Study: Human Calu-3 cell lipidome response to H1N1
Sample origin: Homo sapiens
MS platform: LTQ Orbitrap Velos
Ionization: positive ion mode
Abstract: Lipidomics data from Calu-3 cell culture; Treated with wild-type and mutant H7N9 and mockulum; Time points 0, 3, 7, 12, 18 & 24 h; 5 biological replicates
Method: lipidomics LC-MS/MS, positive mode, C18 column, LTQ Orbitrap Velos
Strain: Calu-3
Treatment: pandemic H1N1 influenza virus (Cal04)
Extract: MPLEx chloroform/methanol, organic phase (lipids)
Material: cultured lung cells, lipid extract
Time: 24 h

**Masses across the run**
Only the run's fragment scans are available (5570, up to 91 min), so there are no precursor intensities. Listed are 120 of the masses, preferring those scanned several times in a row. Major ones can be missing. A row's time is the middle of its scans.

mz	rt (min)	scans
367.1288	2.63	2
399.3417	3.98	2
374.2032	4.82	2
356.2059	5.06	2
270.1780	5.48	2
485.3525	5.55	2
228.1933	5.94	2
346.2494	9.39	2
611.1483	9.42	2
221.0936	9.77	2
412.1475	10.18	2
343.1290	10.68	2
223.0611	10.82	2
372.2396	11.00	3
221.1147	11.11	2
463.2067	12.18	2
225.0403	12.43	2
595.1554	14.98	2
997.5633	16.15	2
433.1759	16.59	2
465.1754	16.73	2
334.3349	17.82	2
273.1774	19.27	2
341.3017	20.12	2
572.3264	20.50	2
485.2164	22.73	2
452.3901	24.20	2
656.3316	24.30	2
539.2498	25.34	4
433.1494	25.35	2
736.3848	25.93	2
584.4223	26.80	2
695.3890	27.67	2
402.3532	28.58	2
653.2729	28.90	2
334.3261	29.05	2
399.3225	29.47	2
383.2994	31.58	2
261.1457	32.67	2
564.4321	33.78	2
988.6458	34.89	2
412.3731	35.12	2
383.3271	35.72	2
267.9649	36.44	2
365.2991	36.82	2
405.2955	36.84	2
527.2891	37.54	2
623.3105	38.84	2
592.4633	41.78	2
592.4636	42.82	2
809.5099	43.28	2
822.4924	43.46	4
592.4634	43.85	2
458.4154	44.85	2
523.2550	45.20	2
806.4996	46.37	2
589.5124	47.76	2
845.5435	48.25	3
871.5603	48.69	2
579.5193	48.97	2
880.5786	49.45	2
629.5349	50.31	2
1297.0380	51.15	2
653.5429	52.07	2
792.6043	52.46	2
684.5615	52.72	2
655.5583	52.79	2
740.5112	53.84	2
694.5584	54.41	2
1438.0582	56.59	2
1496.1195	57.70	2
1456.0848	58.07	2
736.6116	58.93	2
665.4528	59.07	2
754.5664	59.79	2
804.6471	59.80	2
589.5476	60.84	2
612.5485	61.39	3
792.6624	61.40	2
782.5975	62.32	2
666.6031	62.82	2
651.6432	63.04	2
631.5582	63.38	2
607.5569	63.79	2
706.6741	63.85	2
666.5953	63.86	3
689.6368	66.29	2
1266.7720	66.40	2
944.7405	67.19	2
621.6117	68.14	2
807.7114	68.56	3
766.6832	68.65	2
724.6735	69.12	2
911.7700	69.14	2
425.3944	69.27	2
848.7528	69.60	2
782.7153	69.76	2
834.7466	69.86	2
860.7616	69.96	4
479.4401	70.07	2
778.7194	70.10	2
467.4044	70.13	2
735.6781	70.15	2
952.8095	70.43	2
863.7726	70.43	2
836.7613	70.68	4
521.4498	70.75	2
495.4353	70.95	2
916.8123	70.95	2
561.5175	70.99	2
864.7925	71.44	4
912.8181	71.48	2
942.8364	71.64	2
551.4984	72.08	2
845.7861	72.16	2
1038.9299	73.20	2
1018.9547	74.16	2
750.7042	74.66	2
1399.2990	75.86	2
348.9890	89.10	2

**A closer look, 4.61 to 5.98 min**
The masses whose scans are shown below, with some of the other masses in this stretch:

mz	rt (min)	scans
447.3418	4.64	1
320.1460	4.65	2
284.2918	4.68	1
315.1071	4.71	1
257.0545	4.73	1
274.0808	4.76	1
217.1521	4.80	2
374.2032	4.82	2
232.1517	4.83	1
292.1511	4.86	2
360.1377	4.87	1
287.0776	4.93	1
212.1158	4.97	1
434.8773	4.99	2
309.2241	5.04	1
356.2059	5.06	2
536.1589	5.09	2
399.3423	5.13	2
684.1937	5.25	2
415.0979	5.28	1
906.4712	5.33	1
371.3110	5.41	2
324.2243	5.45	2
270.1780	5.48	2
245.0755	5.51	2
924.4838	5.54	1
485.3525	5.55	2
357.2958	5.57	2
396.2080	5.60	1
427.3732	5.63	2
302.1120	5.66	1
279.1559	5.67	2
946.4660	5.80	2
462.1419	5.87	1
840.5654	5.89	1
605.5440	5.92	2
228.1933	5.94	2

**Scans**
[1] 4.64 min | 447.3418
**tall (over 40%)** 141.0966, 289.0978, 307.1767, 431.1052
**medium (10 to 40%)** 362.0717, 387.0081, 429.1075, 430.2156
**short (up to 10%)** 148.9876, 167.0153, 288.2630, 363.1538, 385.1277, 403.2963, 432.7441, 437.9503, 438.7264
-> Ion formula probably C28H47O4+. This scan alone may not settle the call. Some main peaks are unassigned, so the spectrum may be mixed.

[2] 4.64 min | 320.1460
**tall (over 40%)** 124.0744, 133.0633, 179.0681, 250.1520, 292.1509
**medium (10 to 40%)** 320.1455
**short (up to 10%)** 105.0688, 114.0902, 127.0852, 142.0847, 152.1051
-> Ion formula C17H22NO5+; adduct and structure open.
Annotated peaks:
  320.1455 precursor
  292.1509 C16H22NO4+
  179.0681 C10H11O3+
  152.1051 C9H14NO+
  142.0847 C7H12NO2+
  133.0633 C9H9O+
  124.0744 C7H10NO+
  114.0902 C6H12NO+
  105.0688 C8H9+

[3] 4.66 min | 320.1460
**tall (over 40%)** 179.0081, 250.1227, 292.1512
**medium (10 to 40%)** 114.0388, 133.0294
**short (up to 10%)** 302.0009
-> Ion formula C17H22NO5+; adduct and structure open. This scan alone may not settle the call.

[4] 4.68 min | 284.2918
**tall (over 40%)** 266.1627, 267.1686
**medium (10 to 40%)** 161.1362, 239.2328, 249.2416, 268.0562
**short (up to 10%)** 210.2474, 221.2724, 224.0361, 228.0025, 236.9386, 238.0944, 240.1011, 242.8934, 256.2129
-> Ion formula probably C18H38NO+. This scan alone may not settle the call. Some main peaks are unassigned, so the spectrum may be mixed.

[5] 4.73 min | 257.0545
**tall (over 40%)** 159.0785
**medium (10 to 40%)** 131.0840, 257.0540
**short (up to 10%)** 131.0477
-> Mass differences fit H3PO4 to 159.0785. Candidate ion formulas, none certain: C11H14O5P+ 0.71. If right, neutral C11H13O5P, [M+H]+. Under C11H14O5P+: fragment formulas: 159.0785 C11H11O+, 131.0840 C10H11+, 131.0477 C9H7O+. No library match.

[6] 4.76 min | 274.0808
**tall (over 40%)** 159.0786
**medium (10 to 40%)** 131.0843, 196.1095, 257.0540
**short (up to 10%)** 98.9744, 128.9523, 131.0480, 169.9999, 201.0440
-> Ion formula probably C11H17NO5P+.
Annotated peaks:
  257.0540 C11H14O5P+
  131.0843 C10H11+
  131.0480 C9H7O+

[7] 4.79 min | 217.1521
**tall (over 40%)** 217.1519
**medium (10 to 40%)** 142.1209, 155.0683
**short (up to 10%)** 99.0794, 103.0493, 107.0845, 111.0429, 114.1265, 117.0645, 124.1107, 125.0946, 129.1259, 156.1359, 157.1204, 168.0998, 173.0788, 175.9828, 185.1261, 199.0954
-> Ion formula probably C10H21N2O3+.
Annotated peaks:
  217.1519 precursor
  185.1261 C9H17N2O2+
  168.0998 C9H14NO2+
  157.1204 C9H17O2+
  156.1359 C9H18NO+
  142.1209 C8H16NO+
  129.1259 C8H17O+
  125.0946 C8H13O+
  124.1107 C8H14N+
  117.0645 C4H9N2O2+
  114.1265 C7H16N+
  111.0429 C6H7O2+
  107.0845 C8H11+
  103.0493 C3H7N2O2+
  99.0794 C6H11O+

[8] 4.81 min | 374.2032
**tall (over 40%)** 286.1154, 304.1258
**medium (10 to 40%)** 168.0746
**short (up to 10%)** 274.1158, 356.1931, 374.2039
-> Candidate ion formulas, none certain: C20H28N3O4+ 0.67; C16H34NNaO5P+ 0.18. If right, neutral C20H27N3O4, [M+H]+. Under C20H28N3O4+: fragment formulas: 356.1931 C20H26N3O3+, 304.1258 C15H18N3O4+, 286.1154 C15H16N3O3+, 274.1158 C14H16N3O3+, 168.0746 C7H10N3O2+. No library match.

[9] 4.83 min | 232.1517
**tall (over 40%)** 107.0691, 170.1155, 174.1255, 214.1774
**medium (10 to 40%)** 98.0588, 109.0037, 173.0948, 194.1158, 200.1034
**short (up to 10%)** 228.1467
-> Ion formula probably C11H22NO4+. This scan alone may not settle the call.

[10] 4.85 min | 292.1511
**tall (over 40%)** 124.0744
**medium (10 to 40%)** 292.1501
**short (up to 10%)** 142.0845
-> Ion formula probably C16H22NO4+.
Annotated peaks:
  292.1501 precursor
  142.0845 C7H12NO2+
  124.0744 C7H10NO+

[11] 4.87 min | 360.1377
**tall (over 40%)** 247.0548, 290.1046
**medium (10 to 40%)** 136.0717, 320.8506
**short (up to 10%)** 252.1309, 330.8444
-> Ion C17H23NNaO6+, likely [M+Na]+ of C17H23NO6; structure open.
Annotated peaks:
  247.0548 C11H12NaO5+
  136.0717 C6H11NNaO+
Ranked candidates for C17H23NO6 [M+Na]+:
  COc1cc(C=CC(=O)O)cc(OC)c1OC(=O)CCCCCN (in silico), p=0.16
  not listed, p=0.84

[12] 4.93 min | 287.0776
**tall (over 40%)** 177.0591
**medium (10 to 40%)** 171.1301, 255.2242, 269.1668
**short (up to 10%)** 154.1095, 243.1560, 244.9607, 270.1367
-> Ion formula probably C9H21O6P2+. This scan alone may not settle the call.

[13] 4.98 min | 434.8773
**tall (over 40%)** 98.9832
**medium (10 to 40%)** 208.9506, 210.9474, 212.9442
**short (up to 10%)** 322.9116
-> Reads as inorganic or metal-containing ion.

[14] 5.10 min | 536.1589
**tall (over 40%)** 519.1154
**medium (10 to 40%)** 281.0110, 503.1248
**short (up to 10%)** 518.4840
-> Reads as siloxane background ion. This scan alone may not settle the call.

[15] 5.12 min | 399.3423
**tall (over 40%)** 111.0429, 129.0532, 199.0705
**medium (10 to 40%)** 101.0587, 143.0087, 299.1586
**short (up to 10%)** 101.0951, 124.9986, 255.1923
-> Ion C24H47O4+, likely [M+H]+ of C24H46O4; structure open. Some main peaks are unassigned, so the spectrum may be mixed.

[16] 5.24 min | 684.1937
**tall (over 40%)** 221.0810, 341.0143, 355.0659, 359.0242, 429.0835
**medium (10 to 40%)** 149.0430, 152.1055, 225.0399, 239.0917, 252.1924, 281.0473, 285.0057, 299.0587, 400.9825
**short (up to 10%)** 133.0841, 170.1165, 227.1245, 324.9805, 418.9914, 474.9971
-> Small ions: 152.1055 C9H14NO+, 149.0430 C5H9O5+. No formula scored well. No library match.

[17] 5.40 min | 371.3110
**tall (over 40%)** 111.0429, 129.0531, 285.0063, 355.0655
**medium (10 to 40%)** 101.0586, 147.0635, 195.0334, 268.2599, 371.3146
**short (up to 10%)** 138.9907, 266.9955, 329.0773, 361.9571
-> [M+H]+ of C22H42O4; best candidate, uncertain: Di(2-ethylhexyl) adipate, CCCCC(CC)COC(=O)CCCCC(=O)OCC(CC)CCCC.
Annotated peaks:
  371.3146 precursor
  147.0635 C6H11O4+
  129.0531 C6H9O3+
  111.0429 C6H7O2+
  101.0586 C5H9O2+
Ranked candidates for C22H42O4 [M+H]+:
  Di(2-ethylhexyl) adipate, CCCCC(CC)COC(=O)CCCCC(=O)OCC(CC)CCCC, p=0.65
  Dioctyl adipate, CCCCCCCCOC(=O)CCCCC(=O)OCCCCCCCC, p=0.08
  6-hexadecoxy-6-oxohexanoic acid, CCCCCCCCCCCCCCCCOC(=O)CCCCC(=O)O, p=0.03
  not listed, p=0.24

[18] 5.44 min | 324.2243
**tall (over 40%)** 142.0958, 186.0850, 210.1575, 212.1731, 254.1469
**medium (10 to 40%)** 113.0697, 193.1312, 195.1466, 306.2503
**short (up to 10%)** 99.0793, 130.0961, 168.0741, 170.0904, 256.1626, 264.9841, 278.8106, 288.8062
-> Ion formula probably C17H30N3O3+.
Annotated peaks:
  256.1626 C12H22N3O3+
  254.1469 C12H20N3O3+
  212.1731 C11H22N3O+
  210.1575 C11H20N3O+
  195.1466 C11H19N2O+
  193.1312 C11H17N2O+
  186.0850 C7H12N3O3+
  170.0904 C7H12N3O2+
  168.0741 C7H10N3O2+
  142.0958 C6H12N3O+
  130.0961 C5H12N3O+
  113.0697 C5H9N2O+
  99.0793 C6H11O+

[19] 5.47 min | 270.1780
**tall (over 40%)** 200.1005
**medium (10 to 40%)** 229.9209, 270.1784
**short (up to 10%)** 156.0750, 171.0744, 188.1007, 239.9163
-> Small ions: 171.0744 C7H11N2O3+, 156.0750 C6H10N3O2+. Candidate ion formulas, none certain: C13H24N3O3+ 0.23. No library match.

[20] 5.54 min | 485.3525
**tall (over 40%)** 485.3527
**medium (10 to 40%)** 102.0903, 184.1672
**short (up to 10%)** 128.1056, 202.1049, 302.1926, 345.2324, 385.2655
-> Ion C26H49N2O6+, likely [M+H]+ of C26H48N2O6; structure open. Class: Piperidines.
Annotated peaks:
  485.3527 precursor
  385.2655 C20H37N2O5+
  302.1926 C15H28NO5+
  202.1049 C9H16NO4+
  184.1672 C11H22NO+
  128.1056 C7H14NO+
  102.0903 C5H12NO+
Ranked candidates for C26H48N2O6 [M+H]+:
  CC1(C)CC(OC(=O)CCC(=O)OC2CC(C)(C)N(CCO)C(C)(C)C2)CC(C)(C)N1CCO, p=0.49
  CCON1C(C)(C)CC(OC(=O)CCC(=O)OC2CC(C)(C)N(OCC)C(C)(C)C2)CC1(C)C, p=0.05
  not listed, p=0.46

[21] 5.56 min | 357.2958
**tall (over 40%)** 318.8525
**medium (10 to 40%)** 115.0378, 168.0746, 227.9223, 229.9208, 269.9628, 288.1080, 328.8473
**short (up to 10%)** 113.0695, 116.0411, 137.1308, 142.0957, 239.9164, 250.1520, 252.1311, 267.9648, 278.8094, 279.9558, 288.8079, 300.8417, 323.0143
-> Ion formula C21H41O4+; adduct and structure open. This scan alone may not settle the call. Some main peaks are unassigned, so the spectrum may be mixed.

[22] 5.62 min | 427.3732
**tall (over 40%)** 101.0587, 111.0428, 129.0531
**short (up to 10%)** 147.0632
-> Ion C26H51O4+, likely [M+H]+ of C26H50O4; structure open.
Annotated peaks:
  147.0632 C6H11O4+
  129.0531 C6H9O3+
  111.0428 C6H7O2+
  101.0587 C5H9O2+
Ranked candidates for C26H50O4 [M+H]+:
  bis(8-methylnonyl) hexanedioate, CC(C)CCCCCCCOC(=O)CCCCC(=O)OCCCCCCCC(C)C, p=0.21
  didecyl hexanedioate, CCCCCCCCCCOC(=O)CCCCC(=O)OCCCCCCCCCC, p=0.08
  bis(5-methyl-2-propan-2-ylhexyl) hexanedioate, CC(C)CCC(COC(=O)CCCCC(=O)OCC(CCC(C)C)C(C)C)C(C)C, p=0.03
  not listed, p=0.68

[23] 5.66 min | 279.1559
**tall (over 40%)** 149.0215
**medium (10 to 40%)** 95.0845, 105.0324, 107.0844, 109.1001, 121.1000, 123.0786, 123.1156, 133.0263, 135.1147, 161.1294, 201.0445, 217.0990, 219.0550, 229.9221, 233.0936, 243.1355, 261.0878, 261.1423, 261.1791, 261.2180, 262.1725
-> Ion C16H23O4+, likely [M+H]+ of C16H22O4; structure open. This scan alone may not settle the call.
Annotated peaks:
  243.1355 C16H19O2+
  149.0215 C8H5O3+
  135.1147 C10H15+
  133.0263 C8H5O2+
  123.1156 C9H15+
  123.0786 C8H11O+
  121.1000 C9H13+
  109.1001 C8H13+
  107.0844 C8H11+
  105.0324 C7H5O+
  95.0845 C7H11+

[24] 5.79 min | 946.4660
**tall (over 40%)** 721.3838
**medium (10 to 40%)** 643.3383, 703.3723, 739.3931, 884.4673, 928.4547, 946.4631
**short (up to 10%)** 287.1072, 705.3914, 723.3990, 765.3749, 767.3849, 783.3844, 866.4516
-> Tentatively CC1C=CC=CC=CC=CC=CC=CC=CC(OC2OC(C)C(O)C(N)C2O)CC2OC(O)(CC(O)C(O)CCC(O)CC(O)CC(O)CC(=O)OC(C)C(C)C1O)CC(O)C2C(=O)O or a related isomer (C47H73NO17, [M+Na]+).
Annotated peaks:
  946.4631 precursor
  928.4547 C47H71NNaO16+
  884.4673 C46H71NNaO14+
  783.3844 C41H60NaO13+
  765.3749 C41H58NaO12+
  739.3931 C40H60NaO11+
  723.3990 C40H60NaO10+
  721.3838 C40H58NaO10+
  705.3914 C40H58NaO9+
  703.3723 C40H56NaO9+
  643.3383 C34H52NaO10+
  287.1072 C11H20NaO7+

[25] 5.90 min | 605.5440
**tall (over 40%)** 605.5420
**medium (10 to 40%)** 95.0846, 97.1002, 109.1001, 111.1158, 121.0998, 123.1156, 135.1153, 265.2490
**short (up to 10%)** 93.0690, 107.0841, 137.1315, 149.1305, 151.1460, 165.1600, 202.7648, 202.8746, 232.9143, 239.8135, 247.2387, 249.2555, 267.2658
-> Ion C39H73O4+, likely [M+H-H2O]+ of C39H74O5; structure open.
Annotated peaks:
  605.5420 precursor
  267.2658 C18H35O+
  265.2490 C18H33O+
  249.2555 C18H33+
  247.2387 C18H31+
  151.1460 C11H19+
  149.1305 C11H17+
  137.1315 C10H17+
  135.1153 C10H15+
  123.1156 C9H15+
  121.0998 C9H13+
  111.1158 C8H15+
  109.1001 C8H13+
  107.0841 C8H11+
  97.1002 C7H13+
  95.0846 C7H11+
  93.0690 C7H9+

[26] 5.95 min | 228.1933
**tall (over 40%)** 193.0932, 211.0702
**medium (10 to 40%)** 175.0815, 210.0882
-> Ion formula C13H26NO2+; adduct and structure open. This scan alone may not settle the call. Some main peaks are unassigned, so the spectrum may be mixed.

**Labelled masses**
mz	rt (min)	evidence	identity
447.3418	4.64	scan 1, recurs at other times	tentatively C28H47O4+ (the spectrum may be mixed) (perhaps background, or a peak's tail)
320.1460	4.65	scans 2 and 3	C17H22NO5+
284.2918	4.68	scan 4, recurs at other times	tentatively C18H38NO+ (the spectrum may be mixed) (perhaps background, or a peak's tail)
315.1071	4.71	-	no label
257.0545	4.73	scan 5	no label
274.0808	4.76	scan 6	tentatively C11H17NO5P+
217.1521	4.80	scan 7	tentatively C10H21N2O3+
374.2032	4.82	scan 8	no label
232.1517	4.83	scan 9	tentatively C11H22NO4+
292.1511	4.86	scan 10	tentatively C16H22NO4+
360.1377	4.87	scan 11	probably C17H23NO6 [M+Na]+
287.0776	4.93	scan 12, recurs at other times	tentatively C9H21O6P2+ (perhaps background, or a peak's tail)
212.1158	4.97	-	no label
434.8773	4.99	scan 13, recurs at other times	probably an inorganic or metal-containing ion (perhaps background, or a peak's tail)
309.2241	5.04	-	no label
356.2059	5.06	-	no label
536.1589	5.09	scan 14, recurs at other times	probably a siloxane background ion (perhaps background, or a peak's tail)
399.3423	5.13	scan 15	probably C24H46O4 [M+H]+ (the spectrum may be mixed)
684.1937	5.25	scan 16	no label
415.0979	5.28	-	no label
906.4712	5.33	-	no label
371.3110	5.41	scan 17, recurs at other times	tentatively Di(2-ethylhexyl) adipate, C22H42O4 [M+H]+, usually a lab contaminant (perhaps background, or a peak's tail)
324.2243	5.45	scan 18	tentatively C17H30N3O3+
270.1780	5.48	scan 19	no label
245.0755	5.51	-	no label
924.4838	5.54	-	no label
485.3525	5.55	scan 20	probably C26H48N2O6 [M+H]+
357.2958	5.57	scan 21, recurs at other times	probably C21H41O4+ (the spectrum may be mixed) (perhaps background, or a peak's tail)
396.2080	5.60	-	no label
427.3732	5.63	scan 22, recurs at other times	probably C26H50O4 [M+H]+ (perhaps background, or a peak's tail)
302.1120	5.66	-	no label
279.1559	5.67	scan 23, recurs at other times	probably C16H22O4 [M+H]+ (perhaps background, or a peak's tail)
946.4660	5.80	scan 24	tentatively CC1C=CC=CC=CC=CC=CC=CC=CC(OC2OC(C)C(O)C(N)C2O)CC2OC(O)(CC(O)C(O)CCC(O)CC(O)CC(O)CC(=O)OC(C)C(C)C1O)CC(O)C2C(=O)O or an isomer, C47H73NO17 [M+Na]+
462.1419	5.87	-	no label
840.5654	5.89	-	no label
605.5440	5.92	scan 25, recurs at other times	probably C39H74O5 [M+H-H2O]+ (perhaps background, or a peak's tail)
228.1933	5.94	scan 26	probably C13H26NO2+ (the spectrum may be mixed)